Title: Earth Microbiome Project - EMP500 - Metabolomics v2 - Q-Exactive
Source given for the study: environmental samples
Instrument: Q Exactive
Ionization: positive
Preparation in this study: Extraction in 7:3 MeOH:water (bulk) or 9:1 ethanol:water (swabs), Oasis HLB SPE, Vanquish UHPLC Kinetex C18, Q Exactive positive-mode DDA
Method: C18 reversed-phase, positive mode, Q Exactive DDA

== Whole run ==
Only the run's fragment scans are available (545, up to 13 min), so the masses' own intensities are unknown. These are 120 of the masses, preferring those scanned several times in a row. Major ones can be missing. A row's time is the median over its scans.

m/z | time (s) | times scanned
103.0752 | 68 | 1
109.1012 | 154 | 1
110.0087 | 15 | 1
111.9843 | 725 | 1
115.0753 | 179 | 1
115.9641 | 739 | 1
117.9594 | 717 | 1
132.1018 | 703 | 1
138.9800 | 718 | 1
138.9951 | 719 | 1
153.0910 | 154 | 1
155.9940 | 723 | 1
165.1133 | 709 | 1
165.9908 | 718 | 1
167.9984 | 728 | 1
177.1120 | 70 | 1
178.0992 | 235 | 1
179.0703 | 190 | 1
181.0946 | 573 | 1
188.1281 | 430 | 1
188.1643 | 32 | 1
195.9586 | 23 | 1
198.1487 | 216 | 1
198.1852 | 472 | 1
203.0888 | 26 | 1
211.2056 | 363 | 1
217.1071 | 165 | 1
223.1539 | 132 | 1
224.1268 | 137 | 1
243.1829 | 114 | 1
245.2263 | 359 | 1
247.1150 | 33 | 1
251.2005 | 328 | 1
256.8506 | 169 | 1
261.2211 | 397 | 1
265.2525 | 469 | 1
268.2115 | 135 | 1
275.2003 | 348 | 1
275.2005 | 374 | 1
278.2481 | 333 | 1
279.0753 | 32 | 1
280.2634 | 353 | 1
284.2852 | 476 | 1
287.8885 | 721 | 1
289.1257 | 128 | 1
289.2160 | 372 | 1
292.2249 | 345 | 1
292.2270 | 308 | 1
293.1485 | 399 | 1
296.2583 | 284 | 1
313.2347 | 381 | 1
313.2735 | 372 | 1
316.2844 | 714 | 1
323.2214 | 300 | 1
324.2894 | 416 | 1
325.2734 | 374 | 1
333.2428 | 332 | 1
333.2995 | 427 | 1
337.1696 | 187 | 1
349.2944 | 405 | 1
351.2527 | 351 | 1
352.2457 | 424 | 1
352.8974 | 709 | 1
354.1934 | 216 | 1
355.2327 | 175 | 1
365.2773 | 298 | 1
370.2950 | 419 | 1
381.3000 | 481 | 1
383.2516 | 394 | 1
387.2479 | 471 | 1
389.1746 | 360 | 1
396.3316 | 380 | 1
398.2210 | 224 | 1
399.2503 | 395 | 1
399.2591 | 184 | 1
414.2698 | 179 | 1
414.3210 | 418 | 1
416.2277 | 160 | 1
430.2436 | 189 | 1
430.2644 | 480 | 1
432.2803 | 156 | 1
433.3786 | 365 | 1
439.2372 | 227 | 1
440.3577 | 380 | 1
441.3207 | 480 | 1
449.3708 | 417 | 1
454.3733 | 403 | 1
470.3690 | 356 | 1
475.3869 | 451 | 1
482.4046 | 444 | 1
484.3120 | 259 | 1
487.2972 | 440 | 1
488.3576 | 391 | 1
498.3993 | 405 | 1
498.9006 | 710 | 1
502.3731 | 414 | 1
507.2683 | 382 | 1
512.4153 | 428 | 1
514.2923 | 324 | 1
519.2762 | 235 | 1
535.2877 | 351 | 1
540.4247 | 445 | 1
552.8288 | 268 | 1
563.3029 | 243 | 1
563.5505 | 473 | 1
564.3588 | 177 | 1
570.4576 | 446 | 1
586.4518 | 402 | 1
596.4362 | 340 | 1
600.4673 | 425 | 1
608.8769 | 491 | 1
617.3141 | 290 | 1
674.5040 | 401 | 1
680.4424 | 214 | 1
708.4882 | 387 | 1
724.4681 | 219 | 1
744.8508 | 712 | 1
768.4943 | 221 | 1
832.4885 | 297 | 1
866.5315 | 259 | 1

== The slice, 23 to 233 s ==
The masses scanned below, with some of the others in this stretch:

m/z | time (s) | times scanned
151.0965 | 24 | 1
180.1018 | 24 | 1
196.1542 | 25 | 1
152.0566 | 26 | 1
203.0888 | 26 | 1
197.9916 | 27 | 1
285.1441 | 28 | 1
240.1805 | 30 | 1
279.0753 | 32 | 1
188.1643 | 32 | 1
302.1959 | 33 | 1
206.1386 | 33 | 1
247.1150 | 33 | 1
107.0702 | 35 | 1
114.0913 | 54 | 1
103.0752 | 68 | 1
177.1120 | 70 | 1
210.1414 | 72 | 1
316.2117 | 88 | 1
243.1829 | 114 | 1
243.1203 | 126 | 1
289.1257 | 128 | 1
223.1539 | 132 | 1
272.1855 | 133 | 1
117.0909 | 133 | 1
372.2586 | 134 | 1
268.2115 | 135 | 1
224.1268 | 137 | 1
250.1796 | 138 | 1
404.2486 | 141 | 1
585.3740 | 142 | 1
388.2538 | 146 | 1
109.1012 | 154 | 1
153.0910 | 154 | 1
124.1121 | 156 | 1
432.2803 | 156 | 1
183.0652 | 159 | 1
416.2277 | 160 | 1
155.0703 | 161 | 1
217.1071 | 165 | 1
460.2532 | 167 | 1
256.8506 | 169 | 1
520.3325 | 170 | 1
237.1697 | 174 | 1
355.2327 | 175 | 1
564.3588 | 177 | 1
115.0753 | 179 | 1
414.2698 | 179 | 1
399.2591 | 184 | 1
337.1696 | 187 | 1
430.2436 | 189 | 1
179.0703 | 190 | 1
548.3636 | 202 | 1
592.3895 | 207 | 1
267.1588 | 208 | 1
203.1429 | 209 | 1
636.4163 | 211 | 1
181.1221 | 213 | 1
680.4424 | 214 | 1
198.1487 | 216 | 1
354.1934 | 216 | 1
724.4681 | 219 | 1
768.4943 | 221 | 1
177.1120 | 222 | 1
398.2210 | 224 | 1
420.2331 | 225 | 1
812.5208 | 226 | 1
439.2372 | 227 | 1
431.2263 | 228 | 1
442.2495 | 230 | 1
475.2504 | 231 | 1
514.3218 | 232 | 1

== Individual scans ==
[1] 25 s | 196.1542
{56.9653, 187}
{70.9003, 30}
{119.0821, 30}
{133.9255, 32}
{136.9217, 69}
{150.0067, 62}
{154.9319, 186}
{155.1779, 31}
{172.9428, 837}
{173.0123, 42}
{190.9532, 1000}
Reads as inorganic or metal-containing ion.

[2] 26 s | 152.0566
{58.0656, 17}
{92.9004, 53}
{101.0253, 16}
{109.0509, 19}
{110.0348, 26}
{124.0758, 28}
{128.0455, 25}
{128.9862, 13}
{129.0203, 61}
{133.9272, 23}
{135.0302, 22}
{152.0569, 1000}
Composition C5H6N5O+; not identified further.

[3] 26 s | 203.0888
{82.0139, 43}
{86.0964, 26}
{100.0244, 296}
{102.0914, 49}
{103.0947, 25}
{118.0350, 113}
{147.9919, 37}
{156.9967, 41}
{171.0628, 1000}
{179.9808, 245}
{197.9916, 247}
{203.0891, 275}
Ion C7H16NaO5+, likely [M+Na]+ of C7H16O5; structure open. This scan alone may not settle the call.
Peak assignments: 171.0628 C6H12NaO4+ | 203.0891 precursor

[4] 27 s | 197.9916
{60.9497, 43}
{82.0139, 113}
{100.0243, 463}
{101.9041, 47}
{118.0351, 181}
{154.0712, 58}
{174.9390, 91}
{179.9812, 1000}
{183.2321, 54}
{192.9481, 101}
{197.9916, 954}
Losses from the precursor: H2O to 179.9812, SO3 to 118.0351.

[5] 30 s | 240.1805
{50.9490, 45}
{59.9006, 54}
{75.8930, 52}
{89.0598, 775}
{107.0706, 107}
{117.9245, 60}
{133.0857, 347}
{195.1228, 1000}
[M+NH4]+ of C10H22O5, probably 3,6,9,12-Tetraoxatetradecan-1-ol, CCOCCOCCOCCOCCO. Class: Organooxygen compounds.
Chance of each structure for C10H22O5 [M+NH4]+: 72% 3,6,9,12-Tetraoxatetradecan-1-ol, CCOCCOCCOCCOCCO | 28% none of these
Peak assignments: 89.0598 C4H9O2+ | 107.0706 C4H11O3+ (piece *OCCOCCO) | 195.1228 C8H19O5+

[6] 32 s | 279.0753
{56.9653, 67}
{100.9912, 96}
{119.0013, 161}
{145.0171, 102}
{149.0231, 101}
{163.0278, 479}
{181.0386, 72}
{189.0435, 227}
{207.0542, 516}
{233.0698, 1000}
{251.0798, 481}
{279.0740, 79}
Reads as metal adduct ion.

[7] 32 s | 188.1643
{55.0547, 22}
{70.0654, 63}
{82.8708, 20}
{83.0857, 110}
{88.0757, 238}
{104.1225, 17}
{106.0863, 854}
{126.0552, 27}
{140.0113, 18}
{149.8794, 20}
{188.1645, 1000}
[M+H]+ of C10H21NO2; best candidate, uncertain: Cyclohexyldiethanolamine, OCCN(CCO)C1CCCCC1. Class: Organonitrogen compounds.
Chance of each structure for C10H21NO2 [M+H]+: 66% Cyclohexyldiethanolamine, OCCN(CCO)C1CCCCC1 | 34% none of these
Peak assignments: 70.0654 C4H8N+ | 83.0857 C6H11+ | 88.0757 C4H10NO+ | 106.0863 C4H12NO2+ | 188.1645 precursor

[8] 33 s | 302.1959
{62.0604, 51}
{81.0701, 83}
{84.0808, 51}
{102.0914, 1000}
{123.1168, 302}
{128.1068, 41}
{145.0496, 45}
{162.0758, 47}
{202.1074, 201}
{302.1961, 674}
Tentatively CC1(C)CC(OC(=O)CCC(=O)O)CC(C)(C)N1CCO or a related isomer (C15H27NO5, [M+H]+).
Peak assignments: 62.0604 C2H8NO+ | 81.0701 C6H9+ | 84.0808 C5H10N+ | 102.0914 C5H12NO+ | 123.1168 C9H15+ | 128.1068 C7H14NO+ | 145.0496 C6H9O4+ | 162.0758 C6H12NO4+ | 202.1074 C9H16NO4+ | 302.1961 precursor

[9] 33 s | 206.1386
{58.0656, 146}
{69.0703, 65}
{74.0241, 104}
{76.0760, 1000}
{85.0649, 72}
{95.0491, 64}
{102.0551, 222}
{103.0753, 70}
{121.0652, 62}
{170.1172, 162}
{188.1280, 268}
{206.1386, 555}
Putatively Dexpanthenol (C9H19NO4, [M+H]+): CC(C)(CO)C(O)C(=O)NCCCO. Belongs to Lipids and lipid-like molecules > Fatty Acyls.
Peak assignments: 58.0656 C3H8N+ | 69.0703 C5H9+ | 74.0241 C2H4NO2+ | 76.0760 C3H10NO+ | 85.0649 C5H9O+ | 95.0491 C6H7O+ | 102.0551 C4H8NO2+ (piece *C(=O)NCCCO) | 103.0753 C5H11O2+ (piece *C(O)C(C)(C)CO) | 170.1172 C9H16NO2+ | 188.1280 C9H18NO3+ | 206.1386 precursor

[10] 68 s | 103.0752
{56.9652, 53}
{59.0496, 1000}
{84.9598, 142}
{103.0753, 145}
Composition C5H11O2+; not identified further. May be an in-source fragment.
Peak assignments: 59.0496 C3H7O+ | 103.0753 precursor

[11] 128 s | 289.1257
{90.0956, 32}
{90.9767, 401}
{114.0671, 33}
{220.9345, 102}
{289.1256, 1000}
Composition C11H22NaO7+; not identified further. This ion alone may not settle the call.

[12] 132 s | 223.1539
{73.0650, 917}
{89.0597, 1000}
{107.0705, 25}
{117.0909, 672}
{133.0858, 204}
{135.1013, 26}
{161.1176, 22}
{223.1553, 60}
Composition C10H23O5+; not identified further. Class: Organooxygen compounds.
Peak assignments: 73.0650 C4H9O+ | 89.0597 C4H9O2+ | 117.0909 C6H13O2+ | 133.0858 C6H13O3+ | 223.1553 precursor

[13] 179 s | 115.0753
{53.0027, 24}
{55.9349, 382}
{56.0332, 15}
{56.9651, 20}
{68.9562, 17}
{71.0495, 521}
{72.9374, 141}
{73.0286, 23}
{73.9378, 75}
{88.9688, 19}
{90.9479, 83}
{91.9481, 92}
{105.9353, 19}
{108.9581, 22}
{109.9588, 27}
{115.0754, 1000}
Composition C6H11O2+; not identified further.

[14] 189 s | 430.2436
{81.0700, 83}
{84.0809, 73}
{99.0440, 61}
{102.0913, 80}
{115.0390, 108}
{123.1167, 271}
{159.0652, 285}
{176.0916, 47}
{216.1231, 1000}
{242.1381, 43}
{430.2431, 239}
Composition C21H36NO8+; not identified further. Class: Carboxylic acids and derivatives.
Peak assignments: 81.0700 C6H9+ | 84.0809 C5H10N+ | 99.0440 C5H7O2+ | 102.0913 C5H12NO+ | 115.0390 C5H7O3+ | 123.1167 C9H15+ | 159.0652 C7H11O4+ | 176.0916 C7H14NO4+ | 216.1231 C10H18NO4+ | 242.1381 C12H20NO4+ | 430.2431 precursor

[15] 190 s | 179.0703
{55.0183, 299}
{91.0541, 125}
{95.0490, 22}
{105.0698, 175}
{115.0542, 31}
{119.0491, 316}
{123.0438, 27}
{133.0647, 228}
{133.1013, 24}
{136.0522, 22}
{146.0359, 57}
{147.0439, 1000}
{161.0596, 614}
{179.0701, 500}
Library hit: Coniferyl aldehyde; C10H10O3; [M+H]+; COc1cc(C=CC=O)ccc1O.
Peak assignments: 55.0183 C3H3O+ | 91.0541 C7H7+ benzyl/tropylium | 95.0490 C6H7O+ | 105.0698 C8H9+ | 115.0542 C9H7+ | 119.0491 C8H7O+ | 123.0438 C7H7O2+ (piece *c1ccc(O)c(OC)c1) | 133.0647 C9H9O+ | 147.0439 C9H7O2+ coumaroyl acylium | 161.0596 C10H9O2+ | 179.0701 precursor

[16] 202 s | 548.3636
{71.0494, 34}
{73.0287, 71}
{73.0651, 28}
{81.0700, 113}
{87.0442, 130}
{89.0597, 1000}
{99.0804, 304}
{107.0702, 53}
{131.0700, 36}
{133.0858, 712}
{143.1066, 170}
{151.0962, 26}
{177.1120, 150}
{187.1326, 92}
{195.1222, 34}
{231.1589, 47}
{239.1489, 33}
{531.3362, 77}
Ion C24H54NO12+, likely [M+NH4]+ of C24H50O12; structure open.
Peak assignments: 73.0287 C3H5O2+ | 81.0700 C6H9+ | 87.0442 C4H7O2+ | 89.0597 C4H9O2+ | 99.0804 C6H11O+ | 107.0702 C4H11O3+ | 133.0858 C6H13O3+ | 143.1066 C8H15O2+ | 177.1120 C8H17O4+ | 187.1326 C10H19O3+ | 231.1589 C12H23O4+ | 531.3362 C24H51O12+

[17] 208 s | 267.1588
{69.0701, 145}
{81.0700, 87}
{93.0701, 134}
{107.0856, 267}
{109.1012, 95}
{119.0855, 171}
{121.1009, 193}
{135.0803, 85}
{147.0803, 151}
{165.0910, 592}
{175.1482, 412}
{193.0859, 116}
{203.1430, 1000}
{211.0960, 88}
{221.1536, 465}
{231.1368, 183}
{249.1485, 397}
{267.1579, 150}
Composition C15H23O4+; not identified further.
Peak assignments: 69.0701 C5H9+ | 81.0700 C6H9+ | 93.0701 C7H9+ | 107.0856 C8H11+ | 109.1012 C8H13+ | 119.0855 C9H11+ | 121.1009 C9H13+ | 135.0803 C9H11O+ | 147.0803 C10H11O+ | 165.0910 C10H13O2+ | 175.1482 C13H19+ | 193.0859 C11H13O3+ | 203.1430 C14H19O+ | 211.0960 C11H15O4+ | 221.1536 C14H21O2+ | 249.1485 C15H21O3+ | 267.1579 precursor

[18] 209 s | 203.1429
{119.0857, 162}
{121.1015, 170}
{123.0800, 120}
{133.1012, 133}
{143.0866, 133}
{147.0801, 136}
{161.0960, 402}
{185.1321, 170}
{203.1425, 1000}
Composition C14H19O+; not identified further.
Peak assignments: 119.0857 C9H11+ | 121.1015 C9H13+ | 123.0800 C8H11O+ | 133.1012 C10H13+ | 147.0801 C10H11O+ | 161.0960 C11H13O+ | 185.1321 C14H17+ | 203.1425 precursor

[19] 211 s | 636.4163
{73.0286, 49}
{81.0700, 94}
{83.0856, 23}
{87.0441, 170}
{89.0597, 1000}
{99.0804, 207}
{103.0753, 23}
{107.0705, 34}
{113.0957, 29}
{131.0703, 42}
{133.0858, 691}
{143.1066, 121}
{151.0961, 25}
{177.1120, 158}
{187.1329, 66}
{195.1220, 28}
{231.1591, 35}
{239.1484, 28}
Ion C28H62NO14+, likely [M+NH4]+ of C28H58O14; structure open.
Peak assignments: 73.0286 C3H5O2+ | 81.0700 C6H9+ | 87.0441 C4H7O2+ | 89.0597 C4H9O2+ | 99.0804 C6H11O+ | 131.0703 C6H11O3+ | 133.0858 C6H13O3+ | 143.1066 C8H15O2+ | 177.1120 C8H17O4+ | 187.1329 C10H19O3+

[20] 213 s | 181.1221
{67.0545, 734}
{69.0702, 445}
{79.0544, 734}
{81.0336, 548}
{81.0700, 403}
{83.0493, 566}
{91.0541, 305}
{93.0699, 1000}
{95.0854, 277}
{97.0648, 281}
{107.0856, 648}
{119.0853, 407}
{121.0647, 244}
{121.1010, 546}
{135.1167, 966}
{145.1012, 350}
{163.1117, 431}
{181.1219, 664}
Composition C11H17O2+; not identified further.
Peak assignments: 67.0545 C5H7+ | 69.0702 C5H9+ | 79.0544 C6H7+ | 81.0336 C5H5O+ | 81.0700 C6H9+ | 83.0493 C5H7O+ | 91.0541 C7H7+ | 93.0699 C7H9+ | 95.0854 C7H11+ | 97.0648 C6H9O+ | 107.0856 C8H11+ | 119.0853 C9H11+ | 121.0647 C8H9O+ | 121.1010 C9H13+ | 135.1167 C10H15+ | 145.1012 C11H13+ | 163.1117 C11H15O+ | 181.1219 precursor

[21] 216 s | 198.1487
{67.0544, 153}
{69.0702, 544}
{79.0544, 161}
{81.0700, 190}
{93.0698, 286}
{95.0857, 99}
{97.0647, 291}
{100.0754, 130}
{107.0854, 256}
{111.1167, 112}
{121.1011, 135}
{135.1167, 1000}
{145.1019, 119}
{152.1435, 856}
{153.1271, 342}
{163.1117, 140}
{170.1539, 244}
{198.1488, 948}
Composition C11H20NO2+; not identified further.
Chance of each structure for C11H19NO2 [M+H]+: 11% azacyclododecane-2,12-dione, O=C1CCCCCCCCCC(=O)N1 | 89% none of these
Peak assignments: 67.0544 C5H7+ | 69.0702 C5H9+ | 79.0544 C6H7+ | 81.0700 C6H9+ | 93.0698 C7H9+ | 95.0857 C7H11+ | 97.0647 C6H9O+ | 100.0754 C5H10NO+ | 107.0854 C8H11+ | 111.1167 C8H15+ | 121.1011 C9H13+ | 135.1167 C10H15+ | 145.1019 C11H13+ | 152.1435 C10H18N+ | 153.1271 C10H17O+ | 163.1117 C11H15O+ | 170.1539 C10H20NO+ | 198.1488 precursor

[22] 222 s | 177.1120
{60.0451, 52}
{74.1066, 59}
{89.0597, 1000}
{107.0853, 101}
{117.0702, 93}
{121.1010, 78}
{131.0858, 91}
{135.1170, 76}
Composition C8H17O4+; not identified further.
Peak assignments: 89.0597 C4H9O2+

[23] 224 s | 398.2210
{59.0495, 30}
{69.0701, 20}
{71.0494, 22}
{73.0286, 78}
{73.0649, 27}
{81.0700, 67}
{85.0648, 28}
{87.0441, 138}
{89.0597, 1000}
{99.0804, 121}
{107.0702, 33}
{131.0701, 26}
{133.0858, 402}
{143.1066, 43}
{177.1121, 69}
Low-mass fragments fit 133.0858 C6H13O3+, 99.0804 C6H11O+, 89.0597 C4H9O2+, 87.0441 C4H7O2+, 81.0700 C6H9+, 73.0286 C3H5O2+. Tentative formulas, best first: C17H36NO7S+ 0.19.

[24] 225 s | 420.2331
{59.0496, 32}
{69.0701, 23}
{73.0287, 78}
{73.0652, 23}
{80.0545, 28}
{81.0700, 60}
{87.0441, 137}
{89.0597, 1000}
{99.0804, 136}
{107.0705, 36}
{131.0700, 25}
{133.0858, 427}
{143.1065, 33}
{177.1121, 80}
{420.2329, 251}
Low-mass fragments fit 133.0858 C6H13O3+, 99.0804 C6H11O+, 89.0597 C4H9O2+, 87.0441 C4H7O2+, 81.0700 C6H9+, 73.0287 C3H5O2+.

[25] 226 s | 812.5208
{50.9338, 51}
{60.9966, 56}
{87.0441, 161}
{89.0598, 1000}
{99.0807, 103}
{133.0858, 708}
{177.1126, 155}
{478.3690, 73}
Ion C36H78NO18+, likely [M+NH4]+ of C36H74O18; structure open. Class: Organooxygen compounds.
Peak assignments: 87.0441 C4H7O2+ | 89.0598 C4H9O2+ | 99.0807 C6H11O+ | 133.0858 C6H13O3+ | 177.1126 C8H17O4+

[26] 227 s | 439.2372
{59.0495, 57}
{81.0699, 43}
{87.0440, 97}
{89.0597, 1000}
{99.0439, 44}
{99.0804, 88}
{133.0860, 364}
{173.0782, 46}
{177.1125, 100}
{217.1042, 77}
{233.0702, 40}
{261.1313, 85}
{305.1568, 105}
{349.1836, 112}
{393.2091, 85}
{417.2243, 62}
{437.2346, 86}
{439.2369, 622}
Low-mass fragments fit 133.0860 C6H13O3+, 99.0804 C6H11O+, 89.0597 C4H9O2+, 87.0440 C4H7O2+, 59.0495 C3H7O+.

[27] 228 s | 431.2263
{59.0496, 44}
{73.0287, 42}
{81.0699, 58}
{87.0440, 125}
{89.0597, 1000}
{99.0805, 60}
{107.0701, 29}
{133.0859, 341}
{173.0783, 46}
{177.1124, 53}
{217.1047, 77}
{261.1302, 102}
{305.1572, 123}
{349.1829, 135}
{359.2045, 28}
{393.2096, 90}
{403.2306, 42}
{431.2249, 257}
Low-mass fragments fit 133.0859 C6H13O3+, 99.0805 C6H11O+, 89.0597 C4H9O2+, 87.0440 C4H7O2+, 81.0699 C6H9+.

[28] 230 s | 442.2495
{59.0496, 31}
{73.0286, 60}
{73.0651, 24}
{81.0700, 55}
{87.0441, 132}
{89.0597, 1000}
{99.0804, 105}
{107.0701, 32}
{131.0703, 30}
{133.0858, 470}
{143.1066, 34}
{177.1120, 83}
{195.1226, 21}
Low-mass fragments fit 133.0858 C6H13O3+, 99.0804 C6H11O+, 89.0597 C4H9O2+, 87.0441 C4H7O2+, 81.0700 C6H9+, 73.0286 C3H5O2+.

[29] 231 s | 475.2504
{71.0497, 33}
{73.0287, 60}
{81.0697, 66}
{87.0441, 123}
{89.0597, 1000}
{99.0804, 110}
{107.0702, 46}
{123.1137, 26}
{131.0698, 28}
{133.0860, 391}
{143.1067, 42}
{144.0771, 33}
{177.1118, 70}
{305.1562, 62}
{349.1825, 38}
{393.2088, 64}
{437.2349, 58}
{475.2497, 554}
Ion C21H40NaO10+, likely [M+Na]+ of C21H40O10; structure open. This ion alone may not settle the call.
Peak assignments: 73.0287 C3H5O2+ | 81.0697 C6H9+ | 87.0441 C4H7O2+ | 89.0597 C4H9O2+ | 99.0804 C6H11O+ | 107.0702 C4H11O3+ | 133.0860 C6H13O3+ | 143.1067 C8H15O2+ | 177.1118 C8H17O4+ | 305.1562 C12H26NaO7+ | 393.2088 C16H34NaO9+ | 437.2349 C18H38NaO10+ | 475.2497 precursor

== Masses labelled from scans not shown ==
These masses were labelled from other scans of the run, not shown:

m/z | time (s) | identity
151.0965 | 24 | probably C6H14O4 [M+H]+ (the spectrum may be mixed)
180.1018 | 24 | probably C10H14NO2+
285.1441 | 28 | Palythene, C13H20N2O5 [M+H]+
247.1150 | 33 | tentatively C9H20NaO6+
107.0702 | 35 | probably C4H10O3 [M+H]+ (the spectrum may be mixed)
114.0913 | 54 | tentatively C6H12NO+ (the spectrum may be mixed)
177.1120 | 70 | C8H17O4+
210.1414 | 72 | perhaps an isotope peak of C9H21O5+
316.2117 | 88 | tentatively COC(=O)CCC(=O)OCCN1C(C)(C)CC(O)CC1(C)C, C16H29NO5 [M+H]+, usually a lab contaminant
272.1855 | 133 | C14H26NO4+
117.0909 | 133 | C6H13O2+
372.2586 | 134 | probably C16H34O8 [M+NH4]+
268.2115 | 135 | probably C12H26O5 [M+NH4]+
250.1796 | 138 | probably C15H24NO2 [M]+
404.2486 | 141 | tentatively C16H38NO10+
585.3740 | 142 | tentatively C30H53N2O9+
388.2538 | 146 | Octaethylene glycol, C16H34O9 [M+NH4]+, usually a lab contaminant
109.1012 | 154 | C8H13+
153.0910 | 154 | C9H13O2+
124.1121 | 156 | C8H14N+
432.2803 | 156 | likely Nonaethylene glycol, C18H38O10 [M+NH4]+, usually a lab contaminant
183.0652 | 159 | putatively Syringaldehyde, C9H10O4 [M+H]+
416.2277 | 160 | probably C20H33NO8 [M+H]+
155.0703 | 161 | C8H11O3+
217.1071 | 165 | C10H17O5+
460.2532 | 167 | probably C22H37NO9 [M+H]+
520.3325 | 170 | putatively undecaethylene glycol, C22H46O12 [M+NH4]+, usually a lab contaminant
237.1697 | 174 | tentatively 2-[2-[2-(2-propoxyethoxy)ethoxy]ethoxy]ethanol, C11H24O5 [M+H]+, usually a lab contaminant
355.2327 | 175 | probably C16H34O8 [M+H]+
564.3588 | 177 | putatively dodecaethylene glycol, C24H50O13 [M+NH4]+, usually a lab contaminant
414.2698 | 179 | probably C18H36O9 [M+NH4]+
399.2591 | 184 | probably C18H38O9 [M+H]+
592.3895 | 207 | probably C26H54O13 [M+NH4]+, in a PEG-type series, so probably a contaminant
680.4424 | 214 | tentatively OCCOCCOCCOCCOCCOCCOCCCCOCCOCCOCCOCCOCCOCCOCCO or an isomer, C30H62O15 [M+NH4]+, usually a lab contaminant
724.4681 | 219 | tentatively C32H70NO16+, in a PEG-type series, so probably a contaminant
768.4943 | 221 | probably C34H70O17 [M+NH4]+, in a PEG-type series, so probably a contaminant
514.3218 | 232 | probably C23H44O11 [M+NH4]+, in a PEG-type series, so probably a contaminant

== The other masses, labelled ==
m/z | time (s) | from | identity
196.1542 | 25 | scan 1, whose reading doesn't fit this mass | no label
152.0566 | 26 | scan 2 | probably C5H6N5O+
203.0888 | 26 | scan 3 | probably C7H16O5 [M+Na]+
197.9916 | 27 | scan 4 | no label
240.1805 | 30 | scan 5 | likely 3,6,9,12-Tetraoxatetradecan-1-ol, C10H22O5 [M+NH4]+, usually a lab contaminant
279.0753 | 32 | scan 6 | probably a metal adduct ion
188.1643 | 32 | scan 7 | tentatively Cyclohexyldiethanolamine, C10H21NO2 [M+H]+, usually a lab contaminant
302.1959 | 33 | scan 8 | tentatively CC1(C)CC(OC(=O)CCC(=O)O)CC(C)(C)N1CCO or an isomer, C15H27NO5 [M+H]+, usually a lab contaminant
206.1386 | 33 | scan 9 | putatively Dexpanthenol, C9H19NO4 [M+H]+
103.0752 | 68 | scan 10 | C5H11O2+
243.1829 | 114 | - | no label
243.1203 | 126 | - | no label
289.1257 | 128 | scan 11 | probably C11H22NaO7+
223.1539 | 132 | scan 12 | C10H23O5+
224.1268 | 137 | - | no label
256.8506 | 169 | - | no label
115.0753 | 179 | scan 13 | probably C6H11O2+
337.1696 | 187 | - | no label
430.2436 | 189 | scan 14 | C21H36NO8+
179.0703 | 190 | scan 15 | putatively Coniferyl aldehyde, C10H10O3 [M+H]+
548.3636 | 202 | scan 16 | probably C24H50O12 [M+NH4]+, in a PEG-type series, so probably a contaminant
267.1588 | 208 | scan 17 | C15H23O4+
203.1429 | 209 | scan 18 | C14H19O+
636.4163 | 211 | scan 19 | probably C28H58O14 [M+NH4]+, in a PEG-type series, so probably a contaminant
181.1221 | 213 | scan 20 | C11H17O2+
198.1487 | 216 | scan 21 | C11H20NO2+
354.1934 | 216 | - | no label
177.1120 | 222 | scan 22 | C8H17O4+
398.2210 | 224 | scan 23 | no label
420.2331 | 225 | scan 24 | no label
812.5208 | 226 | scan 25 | probably C36H74O18 [M+NH4]+, in a PEG-type series, so probably a contaminant
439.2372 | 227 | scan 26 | no label
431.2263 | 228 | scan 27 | no label
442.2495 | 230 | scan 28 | no label
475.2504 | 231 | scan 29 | probably C21H40O10 [M+Na]+